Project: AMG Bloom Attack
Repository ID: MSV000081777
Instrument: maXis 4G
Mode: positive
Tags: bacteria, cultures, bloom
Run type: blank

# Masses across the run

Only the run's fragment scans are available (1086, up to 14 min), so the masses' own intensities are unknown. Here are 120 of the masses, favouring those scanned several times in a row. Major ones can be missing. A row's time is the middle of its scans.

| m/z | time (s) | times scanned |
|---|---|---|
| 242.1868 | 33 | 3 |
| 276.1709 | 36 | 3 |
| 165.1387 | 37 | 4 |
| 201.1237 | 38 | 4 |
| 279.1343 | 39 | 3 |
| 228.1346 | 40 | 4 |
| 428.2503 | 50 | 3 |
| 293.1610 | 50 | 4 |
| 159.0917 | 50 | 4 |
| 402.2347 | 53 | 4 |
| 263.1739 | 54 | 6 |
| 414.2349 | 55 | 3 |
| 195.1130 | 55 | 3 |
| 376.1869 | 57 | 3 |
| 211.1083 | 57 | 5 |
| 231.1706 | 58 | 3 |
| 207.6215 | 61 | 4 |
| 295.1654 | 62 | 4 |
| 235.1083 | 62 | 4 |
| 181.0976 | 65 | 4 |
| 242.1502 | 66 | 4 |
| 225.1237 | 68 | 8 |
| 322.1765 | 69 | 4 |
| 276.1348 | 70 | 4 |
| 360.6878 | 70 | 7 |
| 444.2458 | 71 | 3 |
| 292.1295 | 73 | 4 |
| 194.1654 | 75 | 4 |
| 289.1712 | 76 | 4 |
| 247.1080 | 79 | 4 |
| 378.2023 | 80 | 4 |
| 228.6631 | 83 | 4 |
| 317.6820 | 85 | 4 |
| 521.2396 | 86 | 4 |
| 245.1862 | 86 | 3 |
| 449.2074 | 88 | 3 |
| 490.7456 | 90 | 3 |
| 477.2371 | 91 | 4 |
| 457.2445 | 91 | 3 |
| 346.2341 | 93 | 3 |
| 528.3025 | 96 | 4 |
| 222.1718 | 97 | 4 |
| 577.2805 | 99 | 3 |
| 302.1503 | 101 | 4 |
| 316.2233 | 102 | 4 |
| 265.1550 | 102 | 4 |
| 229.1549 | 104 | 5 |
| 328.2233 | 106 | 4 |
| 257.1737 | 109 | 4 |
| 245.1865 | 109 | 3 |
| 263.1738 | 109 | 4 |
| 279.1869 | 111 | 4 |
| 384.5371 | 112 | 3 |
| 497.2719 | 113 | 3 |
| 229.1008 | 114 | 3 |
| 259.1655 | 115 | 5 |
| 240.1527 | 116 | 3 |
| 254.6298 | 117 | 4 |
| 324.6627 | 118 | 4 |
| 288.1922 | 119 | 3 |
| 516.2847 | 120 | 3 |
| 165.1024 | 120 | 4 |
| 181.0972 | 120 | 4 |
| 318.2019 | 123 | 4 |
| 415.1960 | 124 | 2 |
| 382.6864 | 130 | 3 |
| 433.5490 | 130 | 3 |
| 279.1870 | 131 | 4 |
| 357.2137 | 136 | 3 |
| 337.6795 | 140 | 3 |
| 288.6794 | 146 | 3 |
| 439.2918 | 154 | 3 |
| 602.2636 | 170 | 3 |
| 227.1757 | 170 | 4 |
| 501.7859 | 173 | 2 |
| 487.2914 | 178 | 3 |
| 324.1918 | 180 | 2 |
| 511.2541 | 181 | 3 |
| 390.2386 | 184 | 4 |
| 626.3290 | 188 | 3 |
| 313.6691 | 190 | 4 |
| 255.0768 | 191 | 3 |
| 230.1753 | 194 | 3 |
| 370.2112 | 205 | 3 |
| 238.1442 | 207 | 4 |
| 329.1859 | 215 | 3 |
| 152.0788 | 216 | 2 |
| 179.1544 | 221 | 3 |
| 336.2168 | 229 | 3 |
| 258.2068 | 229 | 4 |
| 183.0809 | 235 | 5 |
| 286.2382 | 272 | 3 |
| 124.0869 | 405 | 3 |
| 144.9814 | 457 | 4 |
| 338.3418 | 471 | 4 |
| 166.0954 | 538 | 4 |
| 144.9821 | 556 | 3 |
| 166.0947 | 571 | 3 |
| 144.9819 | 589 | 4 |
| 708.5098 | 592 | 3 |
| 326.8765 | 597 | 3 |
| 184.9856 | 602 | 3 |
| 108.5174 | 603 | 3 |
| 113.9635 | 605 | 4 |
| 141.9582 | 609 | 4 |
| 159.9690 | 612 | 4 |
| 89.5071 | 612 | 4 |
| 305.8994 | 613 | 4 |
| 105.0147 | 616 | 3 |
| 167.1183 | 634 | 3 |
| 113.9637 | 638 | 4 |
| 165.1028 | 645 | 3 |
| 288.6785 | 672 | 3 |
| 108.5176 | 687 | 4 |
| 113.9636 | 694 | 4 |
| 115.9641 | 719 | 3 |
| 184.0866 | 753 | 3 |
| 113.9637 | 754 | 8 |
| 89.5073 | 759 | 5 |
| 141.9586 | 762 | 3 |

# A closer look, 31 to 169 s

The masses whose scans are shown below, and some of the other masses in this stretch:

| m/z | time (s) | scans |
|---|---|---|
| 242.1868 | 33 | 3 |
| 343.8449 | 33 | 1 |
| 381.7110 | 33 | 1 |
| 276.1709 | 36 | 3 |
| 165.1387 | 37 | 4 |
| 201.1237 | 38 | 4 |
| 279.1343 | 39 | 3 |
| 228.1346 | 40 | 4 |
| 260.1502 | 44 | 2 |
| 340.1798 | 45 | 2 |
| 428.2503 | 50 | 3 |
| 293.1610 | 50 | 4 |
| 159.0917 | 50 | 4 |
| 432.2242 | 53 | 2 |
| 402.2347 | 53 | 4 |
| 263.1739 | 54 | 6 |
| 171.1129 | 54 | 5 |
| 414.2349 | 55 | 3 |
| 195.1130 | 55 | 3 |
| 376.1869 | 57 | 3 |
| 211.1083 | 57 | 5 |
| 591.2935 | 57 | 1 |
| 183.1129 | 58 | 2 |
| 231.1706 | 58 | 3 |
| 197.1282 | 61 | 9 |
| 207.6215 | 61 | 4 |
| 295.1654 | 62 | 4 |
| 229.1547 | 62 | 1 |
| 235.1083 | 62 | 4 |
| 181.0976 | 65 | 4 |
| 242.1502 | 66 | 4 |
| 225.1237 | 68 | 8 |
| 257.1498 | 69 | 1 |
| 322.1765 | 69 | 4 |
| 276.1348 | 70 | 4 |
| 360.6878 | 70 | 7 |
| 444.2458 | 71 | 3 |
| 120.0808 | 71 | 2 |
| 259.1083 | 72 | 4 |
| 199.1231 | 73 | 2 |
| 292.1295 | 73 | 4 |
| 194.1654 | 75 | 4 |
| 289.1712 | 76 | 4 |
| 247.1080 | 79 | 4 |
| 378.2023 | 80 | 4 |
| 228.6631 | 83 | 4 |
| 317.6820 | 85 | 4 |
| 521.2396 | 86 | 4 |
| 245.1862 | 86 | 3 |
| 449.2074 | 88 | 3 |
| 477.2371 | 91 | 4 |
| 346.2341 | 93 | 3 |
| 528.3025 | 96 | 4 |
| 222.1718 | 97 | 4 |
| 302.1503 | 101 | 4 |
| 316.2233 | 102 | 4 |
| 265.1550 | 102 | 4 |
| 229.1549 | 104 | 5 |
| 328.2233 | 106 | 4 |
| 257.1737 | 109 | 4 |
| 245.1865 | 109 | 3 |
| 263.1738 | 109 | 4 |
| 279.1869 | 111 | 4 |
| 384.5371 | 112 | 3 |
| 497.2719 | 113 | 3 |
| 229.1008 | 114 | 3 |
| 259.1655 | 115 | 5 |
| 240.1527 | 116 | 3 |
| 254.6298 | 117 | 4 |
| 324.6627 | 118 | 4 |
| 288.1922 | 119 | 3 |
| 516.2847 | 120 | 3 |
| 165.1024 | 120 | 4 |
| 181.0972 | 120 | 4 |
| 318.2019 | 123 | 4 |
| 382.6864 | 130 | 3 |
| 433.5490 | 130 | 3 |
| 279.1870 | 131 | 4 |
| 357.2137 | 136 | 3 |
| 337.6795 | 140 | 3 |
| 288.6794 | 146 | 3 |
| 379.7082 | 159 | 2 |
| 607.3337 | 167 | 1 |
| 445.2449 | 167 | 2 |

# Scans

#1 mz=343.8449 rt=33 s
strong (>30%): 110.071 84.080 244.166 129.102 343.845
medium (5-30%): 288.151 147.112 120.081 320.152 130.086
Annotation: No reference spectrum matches. No formula scored well. Fragments with one fitting formula: 130.086 C6H12NO2+, 120.081 C8H10N+, 84.080 C5H10N+.

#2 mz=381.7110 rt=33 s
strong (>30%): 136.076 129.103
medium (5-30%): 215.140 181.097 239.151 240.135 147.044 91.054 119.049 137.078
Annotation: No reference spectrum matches. No formula scored well. Fragments with one fitting formula: 136.076 C8H10NO+, 129.103 C6H13N2O+, 91.054 C7H7+.

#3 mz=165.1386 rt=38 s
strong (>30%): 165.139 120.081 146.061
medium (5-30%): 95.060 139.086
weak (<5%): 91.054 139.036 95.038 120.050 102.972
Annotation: Likely formula C10H16N2 ([M+H]+, ion C10H17N2+). This scan alone may not settle the call.
Peak assignments: 165.139 precursor | 120.081 C8H10N+ (C2H7N lost) | 95.060 C5H7N2+ (C5H10 lost) | 91.054 C7H7+ (C3H10N2 lost)

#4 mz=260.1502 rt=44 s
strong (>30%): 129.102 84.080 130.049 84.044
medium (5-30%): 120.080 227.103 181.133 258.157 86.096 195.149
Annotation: Best ion formula, uncertain: C12H22NO5+. This spectrum alone may not be enough to confirm it.
Peak assignments: 130.049 C5H8NO3+ | 120.080 C8H10N+ | 86.096 C5H12N+ | 84.080 C5H10N+ | 84.044 C4H6NO+

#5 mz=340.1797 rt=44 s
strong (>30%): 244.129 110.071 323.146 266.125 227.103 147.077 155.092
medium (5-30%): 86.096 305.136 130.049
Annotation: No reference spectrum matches. No formula scored well. Fragments with one fitting formula: 155.092 C6H11N4O+, 130.049 C5H8NO3+, 110.071 C5H8N3+, 86.096 C5H12N+.

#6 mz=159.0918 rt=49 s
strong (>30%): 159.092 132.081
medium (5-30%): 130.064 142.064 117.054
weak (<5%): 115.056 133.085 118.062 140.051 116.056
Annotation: Likely formula C10H10N2 ([M+H]+, ion C10H11N2+). This scan alone may not settle the call.
Structure candidates for C10H10N2 [M+H]+, most likely first: 26% 1,2,3,4-tetrahydropyrrolo[2,3-b]indole, c1ccc2c3c([nH]c2c1)NCC3 | 6% 4-(1H-pyridin-4-ylidene)-1H-pyridine, C1=CC(=C2C=CNC=C2)C=CN1 | 4% 3-(aziridin-2-yl)-1H-indole, c1ccc2c(C3CN3)c[nH]c2c1 | 4% 1,2,3,4-tetrahydropyrrolo[3,4-b]indole, c1ccc2c3c([nH]c2c1)CNC3 | 3% 2-(1H-indol-3-yl)ethanimine, N=CCc1c[nH]c2ccccc12 | 57% something else
Peak assignments: 159.092 precursor | 132.081 C9H10N+ (HCN lost) | 130.064 C9H8N+ (CH3N lost)

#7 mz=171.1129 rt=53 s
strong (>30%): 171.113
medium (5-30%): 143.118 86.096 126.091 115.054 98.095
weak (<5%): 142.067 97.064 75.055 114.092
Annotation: Likely formula C8H14N2O2 ([M+H]+, ion C8H15N2O2+). Class: Carboxylic acids and derivatives. This scan alone may not settle the call.
Structure candidates for C8H14N2O2 [M+H]+, most likely first: 17% 3,3-diethylpiperazine-2,5-dione, CCC1(CC)NC(=O)CNC1=O | 9% 3-(2-methylpropyl)piperazine-2,5-dione, CC(C)CC1NC(=O)CNC1=O | 5% CCC(C)C1NC(=O)CNC1=O | 3% 3,3-diethylpiperazine-2,6-dione, CCC1(CC)NCC(=O)NC1=O | 66% something else
Peak assignments: 171.113 precursor | 143.118 C7H15N2O+ (CO lost) | 126.091 C7H12NO+ (CH3NO lost) | 97.064 C6H9O+ (C2H6N2O lost) | 86.096 C5H12N+ (C3H3NO2 lost) | 75.055 C2H7N2O+ (C6H8O lost)

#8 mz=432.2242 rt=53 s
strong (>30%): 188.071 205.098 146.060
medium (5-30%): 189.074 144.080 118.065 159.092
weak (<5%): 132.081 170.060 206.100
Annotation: [M+H]+ of C21H29N5O5; a weak lead is CC(C)CC(NC(=O)C(N)CC(N)=O)C(=O)NC(Cc1c[nH]c2ccccc12)C(=O)O or something close to it. Class: Polypeptides.
Structure candidates for C21H29N5O5 [M+H]+, most likely first: 23% CC(C)CC(NC(=O)C(N)CC(N)=O)C(=O)NC(Cc1c[nH]c2ccccc12)C(=O)O | 7% CCC(C)C(NC(=O)C(N)CC(N)=O)C(=O)NC(Cc1c[nH]c2ccccc12)C(=O)O | 70% something else
Peak assignments: 205.098 C11H13N2O2+ | 188.071 C11H10NO2+ | 170.060 C11H8NO+ | 146.060 C9H8NO+ | 144.080 C10H10N+ | 132.081 C9H10N+ | 118.065 C8H8N+

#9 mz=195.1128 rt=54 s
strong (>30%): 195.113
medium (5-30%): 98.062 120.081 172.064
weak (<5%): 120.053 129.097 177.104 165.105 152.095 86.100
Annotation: Best ion formula, uncertain: C10H15N2O2+.

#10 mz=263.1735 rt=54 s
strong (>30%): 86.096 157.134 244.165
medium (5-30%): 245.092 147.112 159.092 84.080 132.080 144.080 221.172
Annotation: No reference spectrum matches. No formula scored well. Fragments with one fitting formula: 159.092 C10H11N2+, 157.134 C8H17N2O+, 147.112 C6H15N2O2+, 144.080 C10H10N+, 86.096 C5H12N+, 84.080 C5H10N+.

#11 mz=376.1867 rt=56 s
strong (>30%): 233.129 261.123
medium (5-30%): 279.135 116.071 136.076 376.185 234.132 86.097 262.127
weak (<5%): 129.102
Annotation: [M+H]+ of C19H25N3O5; a weak lead is Pro-Tyr-Pro, O=C(NC(Cc1ccc(O)cc1)C(=O)N1CCCC1C(=O)O)C1CCCN1 or something close to it.
Structure candidates for C19H25N3O5 [M+H]+, most likely first: 17% Pro-Tyr-Pro, O=C(NC(Cc1ccc(O)cc1)C(=O)N1CCCC1C(=O)O)C1CCCN1 | 83% something else
Peak assignments: 376.185 precursor | 279.135 C14H19N2O4+ (C5H7NO lost) | 261.123 C14H17N2O3+ | 233.129 C13H17N2O2+ | 136.076 C8H10NO+ | 129.102 C6H13N2O+ | 116.071 C5H10NO2+ | 86.097 C5H12N+

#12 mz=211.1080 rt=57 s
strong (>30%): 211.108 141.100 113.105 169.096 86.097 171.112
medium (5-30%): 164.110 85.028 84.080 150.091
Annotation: Likely formula C10H14N2O3 ([M+H]+, ion C10H15N2O3+).

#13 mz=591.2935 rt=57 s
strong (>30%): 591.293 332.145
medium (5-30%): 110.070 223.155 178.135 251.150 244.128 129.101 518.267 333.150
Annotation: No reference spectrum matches. No formula scored well.

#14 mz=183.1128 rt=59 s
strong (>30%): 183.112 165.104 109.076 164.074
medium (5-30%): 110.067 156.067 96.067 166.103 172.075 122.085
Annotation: Best ion formula, uncertain: C9H15N2O2+.

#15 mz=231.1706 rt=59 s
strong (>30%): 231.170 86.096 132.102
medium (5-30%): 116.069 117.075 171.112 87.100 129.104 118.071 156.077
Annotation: Likely formula C11H22N2O3 ([M+H]+, ion C11H23N2O3+). Class: Carboxylic acids and derivatives.
Structure candidates for C11H22N2O3 [M+H]+, most likely first: 4% Valylleucine, CC(C)CC(NC(=O)C(N)C(C)C)C(=O)O | 4% 2-(5-aminopentanoylamino)-4-methylpentanoic acid, CC(C)CC(NC(=O)CCCCN)C(=O)O | 3% Leucylvaline, CC(C)CC(N)C(=O)NC(C(=O)O)C(C)C | 89% something else
Peak assignments: 231.170 precursor | 171.112 C8H15N2O2+ (C3H8O lost) | 132.102 C6H14NO2+ (C5H9NO lost) | 86.096 C5H12N+

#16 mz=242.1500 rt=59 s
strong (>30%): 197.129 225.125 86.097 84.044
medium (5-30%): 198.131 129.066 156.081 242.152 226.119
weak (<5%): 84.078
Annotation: [M+H]+ of C11H19N3O3; a weak lead is CC(C)CC1NC(=O)C(CCC(N)=O)NC1=O or something close to it. Class: Carboxylic acids and derivatives.
Peak assignments: 242.152 precursor | 226.119 C10H16N3O3+ (CH4 lost) | 197.129 C10H17N2O2+ (CH3NO lost) | 129.066 C5H9N2O2+ | 86.097 C5H12N+ | 84.044 C4H6NO+

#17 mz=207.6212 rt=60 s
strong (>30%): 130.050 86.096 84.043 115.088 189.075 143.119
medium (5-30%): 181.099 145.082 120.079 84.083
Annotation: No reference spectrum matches. No formula scored well.

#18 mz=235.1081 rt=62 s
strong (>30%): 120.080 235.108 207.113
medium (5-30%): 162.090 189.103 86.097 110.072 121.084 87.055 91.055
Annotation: [M+H]+ of C12H14N2O3; a weak lead is CYCLO(-PHE-SER), O=C1NC(Cc2ccccc2)C(=O)NC1CO or something close to it. Class: Carboxylic acids and derivatives.
Peak assignments: 235.108 precursor | 207.113 C11H15N2O2+ (CO lost) | 162.090 C10H12NO+ (C2H3NO2 lost) | 120.080 C8H10N+ | 87.055 C3H7N2O+

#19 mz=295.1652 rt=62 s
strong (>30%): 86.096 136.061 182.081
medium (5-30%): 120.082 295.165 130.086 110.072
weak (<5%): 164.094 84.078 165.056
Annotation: Likely H-Leu-Tyr-OH, CC(C)CC(N)C(=O)NC(Cc1ccc(O)cc1)C(=O)O or a close isomer (C15H22N2O4, [M+H]+). Class: Carboxylic acids and derivatives.
Structure candidates for C15H22N2O4 [M+H]+, most likely first: 25% H-Leu-Tyr-OH, CC(C)CC(N)C(=O)NC(Cc1ccc(O)cc1)C(=O)O | 13% Ile-Tyr, CCC(C)C(N)C(=O)NC(Cc1ccc(O)cc1)C(=O)O | 62% something else
Peak assignments: 182.081 C9H12NO3+ | 136.061 C4H10NO4+ | 130.086 C6H12NO2+ | 86.096 C5H12N+

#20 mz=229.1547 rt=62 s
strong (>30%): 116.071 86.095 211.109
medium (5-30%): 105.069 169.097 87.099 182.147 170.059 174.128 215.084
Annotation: Likely formula C11H20N2O3 ([M+H]+, ion C11H21N2O3+). Class: Carboxylic acids and derivatives. This scan alone may not settle the call.
Structure candidates for C11H20N2O3 [M+H]+, most likely first: 13% Leucylproline, CC(C)CC(N)C(=O)N1CCCC1C(=O)O | 6% H-Ile-Pro-OH, CCC(C)C(N)C(=O)N1CCCC1C(=O)O | 81% something else
Peak assignments: 169.097 C8H13N2O2+ (C3H8O lost) | 116.071 C5H10NO2+ | 105.069 C8H9+

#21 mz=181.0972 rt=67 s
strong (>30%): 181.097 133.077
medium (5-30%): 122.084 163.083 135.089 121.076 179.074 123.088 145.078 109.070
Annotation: Ion formula C9H13N2O2+; adduct and structure open. This scan alone may not settle the call.
Peak assignments: 181.097 precursor | 133.077 C8H9N2+ (CH4O2 lost) | 122.084 C7H10N2+• | 121.076 C7H9N2+ (C2H4O2 lost)

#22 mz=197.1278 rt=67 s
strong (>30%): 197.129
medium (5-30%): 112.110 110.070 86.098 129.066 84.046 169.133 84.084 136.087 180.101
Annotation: Best ion formula, uncertain: C10H17N2O2+. This scan alone may not settle the call.

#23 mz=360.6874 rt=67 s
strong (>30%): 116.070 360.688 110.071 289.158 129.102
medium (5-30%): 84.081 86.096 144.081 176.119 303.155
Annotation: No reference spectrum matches. No formula scored well. Fragments with one fitting formula: 144.081 C10H10N+, 116.070 C5H10NO2+, 110.071 C5H8N3+, 86.096 C5H12N+, 84.081 C5H10N+.

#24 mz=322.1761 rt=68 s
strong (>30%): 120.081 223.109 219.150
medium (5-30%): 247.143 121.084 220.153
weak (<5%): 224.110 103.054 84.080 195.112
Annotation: Likely Val-Phe-Gly, CC(C)C(N)C(=O)NC(Cc1ccccc1)C(=O)NCC(=O)O or a close isomer (C16H23N3O4, [M+H]+). Class: Polypeptides.
Peak assignments: 247.143 C14H19N2O2+ (C2H5NO2 lost) | 219.150 C13H19N2O+ | 120.081 C8H10N+

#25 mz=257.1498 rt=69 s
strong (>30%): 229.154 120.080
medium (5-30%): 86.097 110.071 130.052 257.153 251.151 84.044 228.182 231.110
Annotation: Likely formula C12H20N2O4 ([M+H]+, ion C12H21N2O4+).
Structure candidates for C12H20N2O4 [M+H]+, most likely first: 4% CC(C)CC1NC(=O)C(C)NC(=O)C(C)OC1=O (in silico) | 3% CCC(C)C1NC(=O)C(C)OC(=O)C(C)NC1=O (in silico) | 3% CC(C)CC1NC(=O)C(C)OC(=O)C(C)NC1=O (in silico) | 90% something else
Peak assignments: 229.154 C11H21N2O3+ (CO lost) | 130.052 C8H6N2+• | 120.080 C8H10N+ | 84.044 C4H6NO+

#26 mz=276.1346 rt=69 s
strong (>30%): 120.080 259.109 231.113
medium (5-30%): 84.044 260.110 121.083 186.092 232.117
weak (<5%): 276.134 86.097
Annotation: Best ion formula, uncertain: C14H18N3O3+. This ion alone may not settle the call.
Peak assignments: 276.134 precursor | 231.113 C13H15N2O2+ (CH3NO lost) | 186.092 C12H12NO+ (C2H6N2O2 lost) | 120.080 C8H10N+ | 84.044 C4H6NO+

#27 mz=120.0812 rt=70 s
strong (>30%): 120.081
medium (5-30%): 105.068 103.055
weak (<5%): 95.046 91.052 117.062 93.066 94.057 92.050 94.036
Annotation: Ion formula C8H10N+; adduct and structure open. This scan alone may not settle the call.

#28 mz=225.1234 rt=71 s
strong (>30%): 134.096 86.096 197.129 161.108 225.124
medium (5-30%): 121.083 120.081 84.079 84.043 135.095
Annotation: Comes out with scan 16, and together they fit one molecule, C11H19N3O3, as [M+H]+ there and [M+H-NH3]+ here. The ion is then C11H17N2O3+.
Peak assignments: 225.124 precursor | 197.129 C10H17N2O2+ (CO lost) | 134.096 C9H12N+ (C2H5NO3 lost) | 120.081 C8H10N+ | 86.096 C5H12N+

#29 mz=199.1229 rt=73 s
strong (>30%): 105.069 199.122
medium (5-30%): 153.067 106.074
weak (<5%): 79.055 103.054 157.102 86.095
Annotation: [M]+ of C13H15N2; best candidate, uncertain: 1-[(3-methylphenyl)methyl]pyridin-1-ium-2-amine, Cc1cccc(C[n+]2ccccc2N)c1. Class: Benzene and substituted derivatives.
Structure candidates, most likely first: 65% 1-[(3-methylphenyl)methyl]pyridin-1-ium-2-amine, Cc1cccc(C[n+]2ccccc2N)c1 as [M]+ | 10% 1-[(3-methylphenyl)methyl]pyridin-4-imine, Cc1cccc(Cn2ccc(=N)cc2)c1 as [M]+ | 25% something else
Peak assignments: 199.122 precursor | 105.069 C8H9+ (C5H6N2 lost) | 79.055 C6H7+

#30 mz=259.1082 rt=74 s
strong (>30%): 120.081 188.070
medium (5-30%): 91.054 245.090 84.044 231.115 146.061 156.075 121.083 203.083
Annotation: Likely formula C14H14N2O3 ([M+H]+, ion C14H15N2O3+). This scan alone may not settle the call.
Peak assignments: 188.070 C11H10NO2+ (C3H5NO lost) | 146.061 C9H8NO+ | 120.081 C8H10N+ | 91.054 C7H7+ | 84.044 C4H6NO+

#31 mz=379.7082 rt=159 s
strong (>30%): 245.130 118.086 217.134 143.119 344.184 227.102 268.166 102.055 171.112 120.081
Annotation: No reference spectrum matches. No formula scored well. Fragments with one fitting formula: 120.081 C8H10N+, 118.086 C5H12NO2+, 102.055 C4H8NO2+.

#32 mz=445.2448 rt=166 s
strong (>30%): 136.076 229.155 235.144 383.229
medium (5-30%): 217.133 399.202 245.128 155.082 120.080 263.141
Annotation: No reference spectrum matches. No formula scored well. Precursor loses C2H6O to 399.202. Fragments with one fitting formula: 136.076 C8H10NO+, 120.080 C8H10N+.

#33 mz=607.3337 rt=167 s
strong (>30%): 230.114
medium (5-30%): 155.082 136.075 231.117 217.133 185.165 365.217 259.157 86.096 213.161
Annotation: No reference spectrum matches. No formula scored well. Fragments with one fitting formula: 86.096 C5H12N+.

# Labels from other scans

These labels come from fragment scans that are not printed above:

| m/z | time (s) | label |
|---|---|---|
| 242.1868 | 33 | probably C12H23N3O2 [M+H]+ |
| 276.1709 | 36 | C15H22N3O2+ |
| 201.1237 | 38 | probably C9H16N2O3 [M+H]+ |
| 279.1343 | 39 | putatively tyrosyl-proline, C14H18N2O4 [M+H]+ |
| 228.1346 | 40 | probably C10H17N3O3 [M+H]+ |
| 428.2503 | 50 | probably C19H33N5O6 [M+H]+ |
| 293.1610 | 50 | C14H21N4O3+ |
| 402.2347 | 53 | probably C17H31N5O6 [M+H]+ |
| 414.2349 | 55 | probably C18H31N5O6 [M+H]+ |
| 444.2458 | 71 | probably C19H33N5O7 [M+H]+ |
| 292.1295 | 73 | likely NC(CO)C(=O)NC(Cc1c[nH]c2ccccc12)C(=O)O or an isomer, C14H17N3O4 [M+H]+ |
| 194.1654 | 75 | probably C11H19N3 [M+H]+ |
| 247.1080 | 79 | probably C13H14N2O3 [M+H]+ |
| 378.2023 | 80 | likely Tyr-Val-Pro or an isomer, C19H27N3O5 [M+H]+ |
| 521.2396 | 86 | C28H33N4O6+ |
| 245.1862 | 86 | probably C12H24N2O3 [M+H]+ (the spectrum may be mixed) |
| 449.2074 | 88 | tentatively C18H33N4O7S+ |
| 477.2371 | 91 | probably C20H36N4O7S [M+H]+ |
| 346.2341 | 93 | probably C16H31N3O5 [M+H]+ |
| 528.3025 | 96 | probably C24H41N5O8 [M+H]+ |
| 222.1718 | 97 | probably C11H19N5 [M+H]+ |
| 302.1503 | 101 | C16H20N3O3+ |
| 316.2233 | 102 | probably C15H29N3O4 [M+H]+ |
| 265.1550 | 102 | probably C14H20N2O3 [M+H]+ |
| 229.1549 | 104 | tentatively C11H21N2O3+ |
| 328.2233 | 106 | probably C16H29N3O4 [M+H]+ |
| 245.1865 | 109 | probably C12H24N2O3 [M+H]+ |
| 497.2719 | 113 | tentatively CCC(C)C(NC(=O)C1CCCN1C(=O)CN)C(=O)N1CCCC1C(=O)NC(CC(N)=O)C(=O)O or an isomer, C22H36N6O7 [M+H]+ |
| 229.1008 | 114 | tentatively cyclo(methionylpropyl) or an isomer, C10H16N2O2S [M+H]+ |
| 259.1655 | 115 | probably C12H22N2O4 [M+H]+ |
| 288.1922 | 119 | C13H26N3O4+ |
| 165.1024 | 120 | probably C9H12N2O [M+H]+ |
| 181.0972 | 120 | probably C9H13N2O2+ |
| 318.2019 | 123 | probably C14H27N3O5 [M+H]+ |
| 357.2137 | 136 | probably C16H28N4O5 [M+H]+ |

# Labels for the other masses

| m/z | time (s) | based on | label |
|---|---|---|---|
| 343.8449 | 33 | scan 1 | unassigned |
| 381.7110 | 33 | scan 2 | unassigned |
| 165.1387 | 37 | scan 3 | probably C10H16N2 [M+H]+ |
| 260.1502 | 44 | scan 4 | tentatively C12H22NO5+ |
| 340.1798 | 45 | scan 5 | unassigned |
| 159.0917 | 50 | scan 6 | probably C10H10N2 [M+H]+ |
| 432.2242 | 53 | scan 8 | tentatively CC(C)CC(NC(=O)C(N)CC(N)=O)C(=O)NC(Cc1c[nH]c2ccccc12)C(=O)O or an isomer, C21H29N5O5 [M+H]+ |
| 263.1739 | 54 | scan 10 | unassigned |
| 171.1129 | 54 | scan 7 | probably C8H14N2O2 [M+H]+ |
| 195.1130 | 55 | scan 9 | tentatively C10H15N2O2+ |
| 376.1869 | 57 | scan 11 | tentatively Pro-Tyr-Pro or an isomer, C19H25N3O5 [M+H]+ |
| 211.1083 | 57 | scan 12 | probably C10H14N2O3 [M+H]+ |
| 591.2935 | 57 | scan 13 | unassigned |
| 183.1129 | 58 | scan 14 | tentatively C9H15N2O2+ |
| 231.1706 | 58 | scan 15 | probably C11H22N2O3 [M+H]+ |
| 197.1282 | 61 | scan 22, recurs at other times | tentatively C10H17N2O2+ (perhaps background, or a peak's tail) |
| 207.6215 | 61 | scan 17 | unassigned |
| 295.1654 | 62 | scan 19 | likely H-Leu-Tyr-OH or an isomer, C15H22N2O4 [M+H]+ |
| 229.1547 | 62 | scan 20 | probably C11H20N2O3 [M+H]+ |
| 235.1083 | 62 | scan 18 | tentatively CYCLO(-PHE-SER) or an isomer, C12H14N2O3 [M+H]+ |
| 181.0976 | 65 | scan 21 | probably C9H13N2O2+ |
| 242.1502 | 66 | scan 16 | tentatively CC(C)CC1NC(=O)C(CCC(N)=O)NC1=O or an isomer, C11H19N3O3 [M+H]+ |
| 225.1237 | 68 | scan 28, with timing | probably [M+H-NH3]+ of the molecule that gives 242.1502 (tentatively CC(C)CC1NC(=O)C(CCC(N)=O)NC1=O or an isomer) |
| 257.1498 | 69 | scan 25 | probably C12H20N2O4 [M+H]+ |
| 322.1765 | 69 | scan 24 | likely Val-Phe-Gly or an isomer, C16H23N3O4 [M+H]+ |
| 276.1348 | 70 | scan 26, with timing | probably [M+NH4]+ of the molecule that gives 259.1083 (C14H14N2O3) |
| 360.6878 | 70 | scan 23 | unassigned |
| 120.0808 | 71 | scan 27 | probably C8H10N+ |
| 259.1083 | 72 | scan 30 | probably C14H14N2O3 [M+H]+ |
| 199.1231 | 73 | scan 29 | tentatively 1-[(3-methylphenyl)methyl]pyridin-1-ium-2-amine, C13H15N2 [M]+ |
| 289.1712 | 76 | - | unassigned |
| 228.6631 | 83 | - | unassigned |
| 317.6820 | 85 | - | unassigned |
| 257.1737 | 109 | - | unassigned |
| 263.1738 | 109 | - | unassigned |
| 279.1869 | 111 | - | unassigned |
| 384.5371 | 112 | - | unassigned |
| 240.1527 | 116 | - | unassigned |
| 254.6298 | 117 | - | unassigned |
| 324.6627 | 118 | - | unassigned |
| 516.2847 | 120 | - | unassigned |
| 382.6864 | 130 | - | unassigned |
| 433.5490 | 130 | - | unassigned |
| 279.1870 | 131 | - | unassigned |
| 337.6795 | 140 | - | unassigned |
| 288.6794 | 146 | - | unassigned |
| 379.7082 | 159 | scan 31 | unassigned |
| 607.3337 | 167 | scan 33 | unassigned |
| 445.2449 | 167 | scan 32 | unassigned |

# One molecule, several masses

- At 66 s, 2 masses probably come from one molecule, tentatively CC(C)CC1NC(=O)C(CCC(N)=O)NC1=O or an isomer (C11H19N3O3): 242.1502 [M+H]+ and 225.1237 [M+H-NH3]+.
- At 72 s, 2 masses probably come from one molecule, C14H14N2O3: 259.1083 [M+H]+ and 276.1348 [M+NH4]+.